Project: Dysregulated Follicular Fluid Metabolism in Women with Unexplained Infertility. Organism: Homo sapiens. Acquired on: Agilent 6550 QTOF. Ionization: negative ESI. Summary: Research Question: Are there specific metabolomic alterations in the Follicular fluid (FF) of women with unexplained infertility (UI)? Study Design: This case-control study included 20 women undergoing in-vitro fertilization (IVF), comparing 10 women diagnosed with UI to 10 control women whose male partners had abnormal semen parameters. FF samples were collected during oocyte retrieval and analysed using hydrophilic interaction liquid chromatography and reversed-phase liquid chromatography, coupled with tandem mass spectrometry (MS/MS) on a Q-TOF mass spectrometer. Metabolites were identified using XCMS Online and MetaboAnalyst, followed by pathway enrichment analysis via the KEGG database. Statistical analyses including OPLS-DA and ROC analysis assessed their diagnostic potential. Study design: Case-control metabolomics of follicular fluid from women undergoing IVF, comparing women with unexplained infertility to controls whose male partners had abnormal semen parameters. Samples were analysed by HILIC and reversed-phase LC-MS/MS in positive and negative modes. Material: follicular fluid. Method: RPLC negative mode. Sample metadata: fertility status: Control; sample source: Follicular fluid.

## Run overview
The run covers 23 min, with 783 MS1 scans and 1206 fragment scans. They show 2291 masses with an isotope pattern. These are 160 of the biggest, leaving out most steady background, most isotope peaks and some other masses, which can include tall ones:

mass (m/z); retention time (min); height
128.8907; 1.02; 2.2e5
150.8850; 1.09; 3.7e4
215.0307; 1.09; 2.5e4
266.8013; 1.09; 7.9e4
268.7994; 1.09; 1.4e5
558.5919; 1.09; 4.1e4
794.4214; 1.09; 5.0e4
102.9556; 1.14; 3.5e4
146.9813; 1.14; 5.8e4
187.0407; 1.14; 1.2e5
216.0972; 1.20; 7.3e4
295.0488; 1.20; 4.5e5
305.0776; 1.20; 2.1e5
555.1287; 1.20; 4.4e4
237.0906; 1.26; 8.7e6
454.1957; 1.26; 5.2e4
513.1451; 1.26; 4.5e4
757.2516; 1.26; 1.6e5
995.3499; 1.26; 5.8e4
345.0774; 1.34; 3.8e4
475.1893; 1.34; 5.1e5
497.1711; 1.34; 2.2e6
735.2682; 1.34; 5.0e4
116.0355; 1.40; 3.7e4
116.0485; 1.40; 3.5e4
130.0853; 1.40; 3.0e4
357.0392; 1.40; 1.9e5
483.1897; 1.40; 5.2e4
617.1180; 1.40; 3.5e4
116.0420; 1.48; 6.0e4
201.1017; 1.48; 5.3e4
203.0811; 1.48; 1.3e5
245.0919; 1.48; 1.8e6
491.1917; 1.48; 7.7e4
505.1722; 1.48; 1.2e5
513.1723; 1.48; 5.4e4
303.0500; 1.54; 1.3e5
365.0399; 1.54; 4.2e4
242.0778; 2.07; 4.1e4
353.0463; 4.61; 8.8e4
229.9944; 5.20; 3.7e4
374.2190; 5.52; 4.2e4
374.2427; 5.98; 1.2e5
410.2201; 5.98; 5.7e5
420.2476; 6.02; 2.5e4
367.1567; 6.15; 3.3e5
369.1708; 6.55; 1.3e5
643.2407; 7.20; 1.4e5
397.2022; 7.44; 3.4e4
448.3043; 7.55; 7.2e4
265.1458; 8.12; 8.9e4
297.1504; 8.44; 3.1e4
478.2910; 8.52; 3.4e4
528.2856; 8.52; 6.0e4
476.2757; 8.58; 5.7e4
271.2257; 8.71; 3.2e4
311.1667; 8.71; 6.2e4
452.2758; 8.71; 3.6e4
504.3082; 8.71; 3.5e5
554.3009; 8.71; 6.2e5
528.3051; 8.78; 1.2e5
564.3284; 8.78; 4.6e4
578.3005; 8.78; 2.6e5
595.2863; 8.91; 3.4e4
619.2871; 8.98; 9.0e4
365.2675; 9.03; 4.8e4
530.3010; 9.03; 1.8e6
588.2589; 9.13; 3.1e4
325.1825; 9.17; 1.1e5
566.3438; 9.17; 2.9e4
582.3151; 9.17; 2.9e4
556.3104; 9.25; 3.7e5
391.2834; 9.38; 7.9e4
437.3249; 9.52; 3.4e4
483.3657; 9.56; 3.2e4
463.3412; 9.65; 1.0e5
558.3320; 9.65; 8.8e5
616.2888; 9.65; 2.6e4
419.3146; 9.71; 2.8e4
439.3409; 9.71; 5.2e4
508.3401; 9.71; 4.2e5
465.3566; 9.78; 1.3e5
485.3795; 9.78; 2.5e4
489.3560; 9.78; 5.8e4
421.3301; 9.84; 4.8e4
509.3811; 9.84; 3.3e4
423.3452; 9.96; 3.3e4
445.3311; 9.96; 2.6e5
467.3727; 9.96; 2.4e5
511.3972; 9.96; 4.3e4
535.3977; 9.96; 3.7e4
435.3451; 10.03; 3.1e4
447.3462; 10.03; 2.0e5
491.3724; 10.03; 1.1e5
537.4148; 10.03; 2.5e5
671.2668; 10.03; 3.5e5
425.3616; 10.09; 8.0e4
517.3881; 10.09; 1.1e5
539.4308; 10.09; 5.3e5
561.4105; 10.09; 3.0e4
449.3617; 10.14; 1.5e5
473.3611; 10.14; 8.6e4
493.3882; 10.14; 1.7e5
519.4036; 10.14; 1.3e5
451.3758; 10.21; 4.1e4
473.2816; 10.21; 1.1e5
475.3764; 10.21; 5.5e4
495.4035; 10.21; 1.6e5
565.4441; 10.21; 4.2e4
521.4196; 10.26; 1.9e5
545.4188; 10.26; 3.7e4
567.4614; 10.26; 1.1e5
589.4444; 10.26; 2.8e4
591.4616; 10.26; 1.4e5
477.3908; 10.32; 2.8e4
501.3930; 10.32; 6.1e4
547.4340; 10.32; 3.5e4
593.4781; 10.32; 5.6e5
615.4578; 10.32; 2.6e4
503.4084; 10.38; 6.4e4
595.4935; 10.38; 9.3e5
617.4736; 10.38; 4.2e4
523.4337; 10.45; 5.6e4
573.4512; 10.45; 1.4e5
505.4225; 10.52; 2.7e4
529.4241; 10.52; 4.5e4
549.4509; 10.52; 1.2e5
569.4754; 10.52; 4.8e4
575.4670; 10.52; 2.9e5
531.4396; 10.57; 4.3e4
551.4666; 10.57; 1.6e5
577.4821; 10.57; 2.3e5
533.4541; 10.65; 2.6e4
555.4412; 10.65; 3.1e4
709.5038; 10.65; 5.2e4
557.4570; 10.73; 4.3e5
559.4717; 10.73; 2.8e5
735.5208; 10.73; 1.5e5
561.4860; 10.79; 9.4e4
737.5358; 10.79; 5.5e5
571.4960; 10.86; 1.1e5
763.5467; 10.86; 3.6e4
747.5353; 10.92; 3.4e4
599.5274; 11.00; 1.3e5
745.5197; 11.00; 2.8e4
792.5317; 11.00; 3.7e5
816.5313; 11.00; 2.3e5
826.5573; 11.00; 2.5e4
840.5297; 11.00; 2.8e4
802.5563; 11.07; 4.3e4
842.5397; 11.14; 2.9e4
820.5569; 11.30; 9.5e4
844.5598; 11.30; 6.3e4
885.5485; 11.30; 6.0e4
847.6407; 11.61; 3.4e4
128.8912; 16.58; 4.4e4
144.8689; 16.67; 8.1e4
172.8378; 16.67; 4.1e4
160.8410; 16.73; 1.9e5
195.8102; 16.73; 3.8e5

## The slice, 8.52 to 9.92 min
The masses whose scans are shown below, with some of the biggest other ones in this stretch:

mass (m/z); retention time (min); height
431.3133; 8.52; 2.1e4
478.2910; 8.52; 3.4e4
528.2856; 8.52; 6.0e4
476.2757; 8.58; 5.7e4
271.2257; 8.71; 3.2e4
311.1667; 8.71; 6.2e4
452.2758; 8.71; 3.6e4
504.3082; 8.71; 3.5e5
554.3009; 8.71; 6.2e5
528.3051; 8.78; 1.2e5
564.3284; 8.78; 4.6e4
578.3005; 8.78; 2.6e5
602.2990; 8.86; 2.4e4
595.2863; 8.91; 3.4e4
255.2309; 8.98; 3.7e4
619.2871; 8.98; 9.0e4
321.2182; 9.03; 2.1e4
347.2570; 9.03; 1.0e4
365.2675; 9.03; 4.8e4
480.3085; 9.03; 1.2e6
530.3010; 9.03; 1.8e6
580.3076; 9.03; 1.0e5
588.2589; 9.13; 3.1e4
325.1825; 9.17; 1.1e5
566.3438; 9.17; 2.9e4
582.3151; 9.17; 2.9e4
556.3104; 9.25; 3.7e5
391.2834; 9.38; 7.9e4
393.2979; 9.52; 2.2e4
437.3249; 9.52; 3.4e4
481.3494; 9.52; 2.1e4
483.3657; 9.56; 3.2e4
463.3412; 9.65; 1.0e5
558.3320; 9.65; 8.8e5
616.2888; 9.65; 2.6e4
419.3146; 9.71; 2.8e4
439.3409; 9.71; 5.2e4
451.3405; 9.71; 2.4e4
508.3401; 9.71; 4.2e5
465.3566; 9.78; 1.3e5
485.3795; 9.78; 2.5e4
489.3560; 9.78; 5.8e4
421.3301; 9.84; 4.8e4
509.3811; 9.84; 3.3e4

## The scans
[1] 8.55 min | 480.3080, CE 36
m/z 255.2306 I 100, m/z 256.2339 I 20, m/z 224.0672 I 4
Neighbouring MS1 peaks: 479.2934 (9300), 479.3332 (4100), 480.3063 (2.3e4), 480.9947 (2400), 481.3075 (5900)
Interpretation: Ion C23H47NO7P-, likely [M-H]- of C23H48NO7P; structure open. (p = 0.78). Class: Glycerophospholipids. A better scan would help confirm this.
Candidates for C23H48NO7P [M-H]-, with the chance of each:
- CCCCCCCCCCCCCCCC(=O)OCC(O)COP(=O)(O)OCCN(C)C: 18%
- CCCCCCCCCCCCCCCC(=O)OC(COCC)COP(=O)(O)OCCN: 4%
- something else: 78%
Fragment ions:
- m/z 255.2306 C16H31O2-
- m/z 224.0672 C7H15NO5P-

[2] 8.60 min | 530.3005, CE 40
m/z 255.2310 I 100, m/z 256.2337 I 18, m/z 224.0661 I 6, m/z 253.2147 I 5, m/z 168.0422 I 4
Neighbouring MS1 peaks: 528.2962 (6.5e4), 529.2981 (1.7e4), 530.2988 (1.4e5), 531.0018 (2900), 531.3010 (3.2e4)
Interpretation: Probably LPC 16:0, C24H50NO7P, as [M+Cl]-. A better scan would help confirm this. (p = 0.70).
Fragment ions:
- m/z 255.2310 C16H31O2-
- m/z 253.2147 C16H29O2-
- m/z 224.0661 C7H15NO5P-

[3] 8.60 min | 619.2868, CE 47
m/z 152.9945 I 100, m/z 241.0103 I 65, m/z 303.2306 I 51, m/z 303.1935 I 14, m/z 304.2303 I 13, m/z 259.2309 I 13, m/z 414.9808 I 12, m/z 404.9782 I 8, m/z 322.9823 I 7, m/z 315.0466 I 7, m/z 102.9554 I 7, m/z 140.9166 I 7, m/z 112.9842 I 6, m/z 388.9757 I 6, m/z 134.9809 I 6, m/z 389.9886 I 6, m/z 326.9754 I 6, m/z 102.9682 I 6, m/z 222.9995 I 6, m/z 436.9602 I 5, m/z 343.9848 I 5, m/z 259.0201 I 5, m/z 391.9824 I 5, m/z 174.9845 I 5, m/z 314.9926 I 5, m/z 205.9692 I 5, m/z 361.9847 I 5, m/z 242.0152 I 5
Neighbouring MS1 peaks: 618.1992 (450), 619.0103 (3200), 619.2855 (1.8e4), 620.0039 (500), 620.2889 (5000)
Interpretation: Lipid: LPI 20:4 (C29H49O12P, [M-H]-).
Fragment ions:
- m/z 303.2306 C20H31O2-
- m/z 303.1935 C19H27O3-
- m/z 259.0201 C6H12O9P-
- m/z 241.0103 C6H10O8P-
- m/z 222.9995 C6H8O7P-
- m/z 152.9945 C3H6O5P-

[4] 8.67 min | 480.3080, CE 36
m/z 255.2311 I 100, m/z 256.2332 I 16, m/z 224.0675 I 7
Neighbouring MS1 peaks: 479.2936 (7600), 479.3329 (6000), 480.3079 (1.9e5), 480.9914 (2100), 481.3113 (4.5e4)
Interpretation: Ion C23H47NO7P-, likely [M-H]- of C23H48NO7P; structure open. (p = 0.98).
Fragment ions:
- m/z 255.2311 C16H31O2-
- m/z 224.0675 C7H15NO5P-

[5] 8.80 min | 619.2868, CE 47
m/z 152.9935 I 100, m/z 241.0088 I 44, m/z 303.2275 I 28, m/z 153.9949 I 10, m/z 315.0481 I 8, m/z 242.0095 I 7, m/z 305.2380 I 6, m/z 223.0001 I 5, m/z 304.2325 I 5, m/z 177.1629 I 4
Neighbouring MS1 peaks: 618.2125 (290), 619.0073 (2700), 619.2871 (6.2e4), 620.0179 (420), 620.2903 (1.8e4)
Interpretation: The ion is C29H48O12P-. A better scan would help confirm this. Much of the strong signal is not assigned to this ion.

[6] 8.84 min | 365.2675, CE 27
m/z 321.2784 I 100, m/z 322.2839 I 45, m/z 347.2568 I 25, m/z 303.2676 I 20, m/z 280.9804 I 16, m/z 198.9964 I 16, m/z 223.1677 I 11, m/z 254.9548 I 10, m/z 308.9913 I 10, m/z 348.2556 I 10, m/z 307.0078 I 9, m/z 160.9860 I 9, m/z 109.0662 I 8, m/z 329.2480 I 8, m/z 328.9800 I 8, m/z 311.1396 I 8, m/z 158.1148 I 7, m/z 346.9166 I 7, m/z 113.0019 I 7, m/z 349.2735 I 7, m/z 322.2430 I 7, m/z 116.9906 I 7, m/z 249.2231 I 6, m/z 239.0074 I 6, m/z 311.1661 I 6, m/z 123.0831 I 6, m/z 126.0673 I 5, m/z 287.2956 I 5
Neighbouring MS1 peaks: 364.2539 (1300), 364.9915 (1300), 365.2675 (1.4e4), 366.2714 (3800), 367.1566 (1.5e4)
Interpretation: The ion is C22H37O4-. (p = 0.95).
Candidates for C22H38O4 [M-H]-, with the chance of each:
- 2-ethyl-3-[(7Z,10Z)-hexadeca-7,10-dienyl]butanedioic acid, CCCCCC=CCC=CCCCCCCC(C(=O)O)C(CC)C(=O)O: 13%
- something else: 87%
Fragment ions:
- m/z 347.2568 C22H35O3- (H2O lost)
- m/z 321.2784 C21H37O2- (CO2 lost)
- m/z 303.2676 C21H35O- (CH2O3 lost)
- m/z 223.1677 C14H23O2-

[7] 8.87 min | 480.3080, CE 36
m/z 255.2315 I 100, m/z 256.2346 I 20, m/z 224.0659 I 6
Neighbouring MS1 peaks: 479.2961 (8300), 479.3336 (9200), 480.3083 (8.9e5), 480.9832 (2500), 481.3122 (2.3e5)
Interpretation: Ion C23H47NO7P-, likely [M-H]- of C23H48NO7P; structure open. (p = 0.99). Class: Glycerophospholipids.
Fragment ions:
- m/z 255.2315 C16H31O2-

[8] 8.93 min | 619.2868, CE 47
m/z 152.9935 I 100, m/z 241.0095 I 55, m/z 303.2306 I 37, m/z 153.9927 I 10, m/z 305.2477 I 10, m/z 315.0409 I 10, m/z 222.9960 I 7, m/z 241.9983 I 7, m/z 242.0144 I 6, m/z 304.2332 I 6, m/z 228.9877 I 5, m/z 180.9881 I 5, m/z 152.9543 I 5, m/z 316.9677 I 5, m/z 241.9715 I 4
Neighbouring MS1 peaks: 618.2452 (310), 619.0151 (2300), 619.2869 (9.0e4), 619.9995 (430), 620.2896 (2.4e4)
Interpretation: LPI 20:4, C29H49O12P, [M-H]-; lysophosphatidylinositol by its class-specific fragments. The chain is known only by its carbons and double bonds.
Fragment ions:
- m/z 316.9677 C10H6O10P-
- m/z 305.2477 C20H33O2-
- m/z 303.2306 C20H31O2-
- m/z 241.0095 C6H10O8P-
- m/z 228.9877 C8H6O6P-

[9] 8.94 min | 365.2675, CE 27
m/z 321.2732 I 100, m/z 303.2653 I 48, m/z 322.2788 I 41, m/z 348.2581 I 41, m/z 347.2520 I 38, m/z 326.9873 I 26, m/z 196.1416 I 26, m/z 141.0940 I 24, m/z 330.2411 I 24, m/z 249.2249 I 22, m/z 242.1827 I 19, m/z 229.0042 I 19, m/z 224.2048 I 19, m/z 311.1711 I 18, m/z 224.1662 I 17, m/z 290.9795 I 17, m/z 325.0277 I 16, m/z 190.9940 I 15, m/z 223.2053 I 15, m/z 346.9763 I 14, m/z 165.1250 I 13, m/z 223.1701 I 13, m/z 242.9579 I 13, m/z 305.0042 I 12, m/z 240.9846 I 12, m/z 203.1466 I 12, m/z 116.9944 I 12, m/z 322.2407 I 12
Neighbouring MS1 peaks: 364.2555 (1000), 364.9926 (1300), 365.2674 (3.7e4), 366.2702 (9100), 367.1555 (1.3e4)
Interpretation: Tentative composition C22H37O4-. Much of the strong signal is not assigned to this ion.

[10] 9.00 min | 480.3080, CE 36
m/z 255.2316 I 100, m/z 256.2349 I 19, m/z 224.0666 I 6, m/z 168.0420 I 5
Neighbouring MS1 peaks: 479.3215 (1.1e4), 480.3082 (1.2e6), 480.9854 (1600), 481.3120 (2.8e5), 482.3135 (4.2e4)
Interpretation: Ion C23H47NO7P-, likely [M-H]- of C23H48NO7P; structure open. (p = 0.99). Class: Glycerophospholipids.
Fragment ions:
- m/z 255.2316 C16H31O2-
- m/z 224.0666 C7H15NO5P-
- m/z 168.0420 C4H11NO4P-

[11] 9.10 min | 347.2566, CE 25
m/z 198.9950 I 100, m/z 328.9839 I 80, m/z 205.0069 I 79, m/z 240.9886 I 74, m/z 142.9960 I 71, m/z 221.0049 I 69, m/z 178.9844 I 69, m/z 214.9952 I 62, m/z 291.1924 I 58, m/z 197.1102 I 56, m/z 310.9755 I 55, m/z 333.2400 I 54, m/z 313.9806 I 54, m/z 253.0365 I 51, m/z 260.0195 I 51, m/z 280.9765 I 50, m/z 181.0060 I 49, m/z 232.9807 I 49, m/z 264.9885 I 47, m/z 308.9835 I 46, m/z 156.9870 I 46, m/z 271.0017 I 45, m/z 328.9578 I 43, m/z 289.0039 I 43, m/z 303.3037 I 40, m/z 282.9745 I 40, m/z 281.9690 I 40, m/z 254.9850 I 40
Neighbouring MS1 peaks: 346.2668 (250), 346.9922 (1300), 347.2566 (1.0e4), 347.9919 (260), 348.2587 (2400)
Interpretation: This mass peaks at the same time as that of scan 6, whose fragments include this mass, so it may be a piece formed before the scan. Going by this scan only: Tentative composition C22H35O3-. Much of the strong signal is not assigned to this ion.

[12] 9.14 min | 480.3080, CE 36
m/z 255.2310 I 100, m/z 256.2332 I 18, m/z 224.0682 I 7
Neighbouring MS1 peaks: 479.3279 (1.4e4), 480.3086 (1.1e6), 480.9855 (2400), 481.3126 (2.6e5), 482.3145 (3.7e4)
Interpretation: Ion C23H47NO7P-, likely [M-H]- of C23H48NO7P; structure open. (p = 0.98).
Fragment ions:
- m/z 255.2310 C16H31O2-
- m/z 224.0682 C7H15NO5P-

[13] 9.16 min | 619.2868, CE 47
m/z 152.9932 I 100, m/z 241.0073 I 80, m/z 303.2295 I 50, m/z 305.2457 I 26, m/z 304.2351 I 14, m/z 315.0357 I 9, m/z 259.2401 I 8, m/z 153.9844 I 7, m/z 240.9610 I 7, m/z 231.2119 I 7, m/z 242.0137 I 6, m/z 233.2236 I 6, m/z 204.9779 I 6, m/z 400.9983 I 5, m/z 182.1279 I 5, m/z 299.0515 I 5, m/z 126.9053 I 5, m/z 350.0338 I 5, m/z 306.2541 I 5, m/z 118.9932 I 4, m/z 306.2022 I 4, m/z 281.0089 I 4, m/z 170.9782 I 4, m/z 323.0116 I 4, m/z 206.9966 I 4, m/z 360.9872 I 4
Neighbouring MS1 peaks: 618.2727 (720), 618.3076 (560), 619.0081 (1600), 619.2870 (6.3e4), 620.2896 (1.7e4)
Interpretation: The ion is C29H48O12P-. A better scan would help confirm this.

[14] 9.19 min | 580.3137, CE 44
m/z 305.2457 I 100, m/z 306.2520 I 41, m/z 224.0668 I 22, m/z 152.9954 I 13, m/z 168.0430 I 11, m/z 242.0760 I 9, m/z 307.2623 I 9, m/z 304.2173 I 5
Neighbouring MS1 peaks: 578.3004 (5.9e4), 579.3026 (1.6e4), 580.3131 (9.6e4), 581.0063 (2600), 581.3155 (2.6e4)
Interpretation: No annotation.

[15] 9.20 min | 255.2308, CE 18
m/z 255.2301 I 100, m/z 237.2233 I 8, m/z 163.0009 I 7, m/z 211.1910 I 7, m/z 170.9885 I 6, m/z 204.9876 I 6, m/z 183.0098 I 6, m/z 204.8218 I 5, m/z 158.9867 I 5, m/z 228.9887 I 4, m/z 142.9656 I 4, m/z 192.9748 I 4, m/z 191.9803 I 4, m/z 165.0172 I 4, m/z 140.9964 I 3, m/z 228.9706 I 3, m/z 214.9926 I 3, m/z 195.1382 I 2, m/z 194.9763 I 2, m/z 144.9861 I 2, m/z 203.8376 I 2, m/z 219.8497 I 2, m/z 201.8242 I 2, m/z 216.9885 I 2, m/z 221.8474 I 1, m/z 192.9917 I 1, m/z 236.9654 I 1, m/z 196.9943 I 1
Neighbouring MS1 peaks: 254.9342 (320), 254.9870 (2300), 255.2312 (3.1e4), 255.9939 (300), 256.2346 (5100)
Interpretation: This mass peaks at the same time as that of scan 2, whose fragments include this mass, so it may be a piece broken off in the ion source. Without that clue: Tentative composition C16H31O2-.

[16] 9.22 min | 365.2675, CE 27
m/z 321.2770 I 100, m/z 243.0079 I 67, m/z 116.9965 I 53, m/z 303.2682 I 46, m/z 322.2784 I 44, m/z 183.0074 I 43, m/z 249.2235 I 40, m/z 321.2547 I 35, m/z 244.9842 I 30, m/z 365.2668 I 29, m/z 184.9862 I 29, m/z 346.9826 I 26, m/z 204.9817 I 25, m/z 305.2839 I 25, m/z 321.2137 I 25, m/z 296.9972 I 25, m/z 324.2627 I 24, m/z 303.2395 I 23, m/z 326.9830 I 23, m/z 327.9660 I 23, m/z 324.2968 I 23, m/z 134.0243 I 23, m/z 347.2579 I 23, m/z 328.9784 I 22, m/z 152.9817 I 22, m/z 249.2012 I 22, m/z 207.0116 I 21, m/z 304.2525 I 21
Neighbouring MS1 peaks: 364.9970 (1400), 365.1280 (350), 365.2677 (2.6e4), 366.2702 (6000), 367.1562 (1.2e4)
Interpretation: Tentative composition C22H37O4-. Much of the strong signal is not assigned to this ion.

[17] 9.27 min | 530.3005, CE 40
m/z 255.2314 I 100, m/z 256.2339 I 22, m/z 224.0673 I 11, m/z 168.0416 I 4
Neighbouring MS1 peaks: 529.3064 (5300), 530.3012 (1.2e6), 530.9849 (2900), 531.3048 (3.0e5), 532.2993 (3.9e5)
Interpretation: Tentative composition C24H50ClNO7P-. Another ion of the same compound would help confirm this. (p = 0.54).
Fragment ions:
- m/z 255.2314 C16H31O2-

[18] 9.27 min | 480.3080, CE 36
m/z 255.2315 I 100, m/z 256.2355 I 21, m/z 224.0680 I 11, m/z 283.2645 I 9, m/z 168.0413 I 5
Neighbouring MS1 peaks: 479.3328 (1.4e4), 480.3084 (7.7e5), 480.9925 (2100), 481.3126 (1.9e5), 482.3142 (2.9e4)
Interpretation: Ion C23H47NO7P-, likely [M-H]- of C23H48NO7P; structure open. (p = 0.97). Class: Glycerophospholipids.
Fragment ions:
- m/z 255.2315 C16H31O2-
- m/z 224.0680 C7H15NO5P-
- m/z 168.0413 C4H11NO4P-

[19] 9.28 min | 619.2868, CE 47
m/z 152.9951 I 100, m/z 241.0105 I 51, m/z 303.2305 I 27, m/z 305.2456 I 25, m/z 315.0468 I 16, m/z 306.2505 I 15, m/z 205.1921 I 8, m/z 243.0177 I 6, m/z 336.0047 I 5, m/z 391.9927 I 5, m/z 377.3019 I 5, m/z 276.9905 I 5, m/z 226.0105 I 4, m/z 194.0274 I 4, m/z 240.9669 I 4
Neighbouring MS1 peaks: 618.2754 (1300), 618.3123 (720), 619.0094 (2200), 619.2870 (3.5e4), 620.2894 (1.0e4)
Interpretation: Lipid: LPI 20:4 (C29H49O12P, [M-H]-).
Fragment ions:
- m/z 377.3019 C24H41O3-
- m/z 305.2456 C20H33O2-
- m/z 303.2305 C20H31O2-
- m/z 241.0105 C6H10O8P-
- m/z 152.9951 C3H6O5P-

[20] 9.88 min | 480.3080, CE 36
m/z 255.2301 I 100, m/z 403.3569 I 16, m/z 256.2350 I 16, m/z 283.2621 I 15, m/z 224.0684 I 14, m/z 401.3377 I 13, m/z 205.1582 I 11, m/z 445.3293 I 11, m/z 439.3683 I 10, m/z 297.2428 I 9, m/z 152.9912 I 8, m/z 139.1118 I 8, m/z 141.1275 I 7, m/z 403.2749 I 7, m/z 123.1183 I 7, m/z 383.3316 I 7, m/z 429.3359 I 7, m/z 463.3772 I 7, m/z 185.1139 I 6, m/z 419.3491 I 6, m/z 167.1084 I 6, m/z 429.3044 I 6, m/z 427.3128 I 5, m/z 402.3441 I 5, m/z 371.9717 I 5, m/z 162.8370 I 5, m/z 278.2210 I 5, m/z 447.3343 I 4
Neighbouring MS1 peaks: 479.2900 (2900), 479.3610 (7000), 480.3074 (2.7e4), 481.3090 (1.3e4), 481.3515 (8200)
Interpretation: Ion C23H47NO7P-, likely [M-H]- of C23H48NO7P; structure open. A better scan would help confirm this. (p = 0.78).
Candidates for C23H48NO7P [M-H]-, with the chance of each:
- CCCCCCCCCCCCCCCC(=O)OCC(O)COP(=O)(O)OCCN(C)C: 18%
- CCCCCCCCCCCCCCCC(=O)OC(COCC)COP(=O)(O)OCCN: 4%
- something else: 78%
Fragment ions:
- m/z 297.2428 C18H33O3-
- m/z 283.2621 C18H35O2-
- m/z 255.2301 C16H31O2-
- m/z 224.0684 C7H15NO5P-
- m/z 205.1582 C14H21O-
- m/z 141.1275 C9H17O-
- m/z 139.1118 C9H15O-

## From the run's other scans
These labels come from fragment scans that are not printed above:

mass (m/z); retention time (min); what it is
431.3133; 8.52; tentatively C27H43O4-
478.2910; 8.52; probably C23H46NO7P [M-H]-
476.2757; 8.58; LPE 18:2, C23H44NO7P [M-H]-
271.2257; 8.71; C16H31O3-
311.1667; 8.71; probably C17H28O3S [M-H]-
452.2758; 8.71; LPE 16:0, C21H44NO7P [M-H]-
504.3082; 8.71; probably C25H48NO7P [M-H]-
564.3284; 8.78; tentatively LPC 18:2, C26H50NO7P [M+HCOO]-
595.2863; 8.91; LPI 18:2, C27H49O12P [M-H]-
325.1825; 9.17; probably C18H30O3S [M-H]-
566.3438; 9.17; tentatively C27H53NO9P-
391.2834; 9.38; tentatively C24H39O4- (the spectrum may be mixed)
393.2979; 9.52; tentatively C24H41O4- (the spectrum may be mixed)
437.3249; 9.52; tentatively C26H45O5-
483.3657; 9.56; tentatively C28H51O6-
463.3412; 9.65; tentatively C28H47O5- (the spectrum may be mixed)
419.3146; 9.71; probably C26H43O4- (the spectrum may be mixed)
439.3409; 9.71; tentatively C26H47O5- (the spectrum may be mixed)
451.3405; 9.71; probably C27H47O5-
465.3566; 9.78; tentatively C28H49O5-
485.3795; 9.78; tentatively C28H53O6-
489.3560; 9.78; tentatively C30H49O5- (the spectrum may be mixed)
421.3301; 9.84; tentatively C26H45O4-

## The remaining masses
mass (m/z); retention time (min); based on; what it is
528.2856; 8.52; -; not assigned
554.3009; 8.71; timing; probably [M+Cl]- of the molecule that gives 564.3284 (tentatively LPC 18:2)
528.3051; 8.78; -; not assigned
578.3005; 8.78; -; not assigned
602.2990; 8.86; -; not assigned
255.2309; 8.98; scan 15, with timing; C16H31O2-, probably an in-source fragment of the molecule that gives 480.3085 (C23H48NO7P)
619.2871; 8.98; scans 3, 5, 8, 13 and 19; LPI 20:4, C29H49O12P [M-H]-
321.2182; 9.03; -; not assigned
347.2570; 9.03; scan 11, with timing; C22H35O3-, probably an in-source fragment of the molecule that gives 365.2675 (C22H37O4-)
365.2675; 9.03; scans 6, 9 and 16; C22H37O4-
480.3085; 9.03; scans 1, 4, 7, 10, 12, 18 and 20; probably C23H48NO7P [M-H]-
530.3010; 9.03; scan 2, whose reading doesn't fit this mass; not assigned
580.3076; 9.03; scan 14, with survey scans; probably an isotope peak of 578.3005
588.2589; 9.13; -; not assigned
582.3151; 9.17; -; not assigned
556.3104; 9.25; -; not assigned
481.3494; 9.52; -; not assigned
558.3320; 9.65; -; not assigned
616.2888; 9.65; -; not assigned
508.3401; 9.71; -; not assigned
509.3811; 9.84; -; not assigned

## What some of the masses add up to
- At 8.78 min, 2 masses probably come from one molecule, tentatively LPC 18:2 (C26H50NO7P): 564.3284 [M+HCOO]- and 554.3009 [M+Cl]-.
- At 9.03 min, 2 masses probably come from one molecule, C23H48NO7P: 480.3085 [M-H]- and 255.2309 fragment.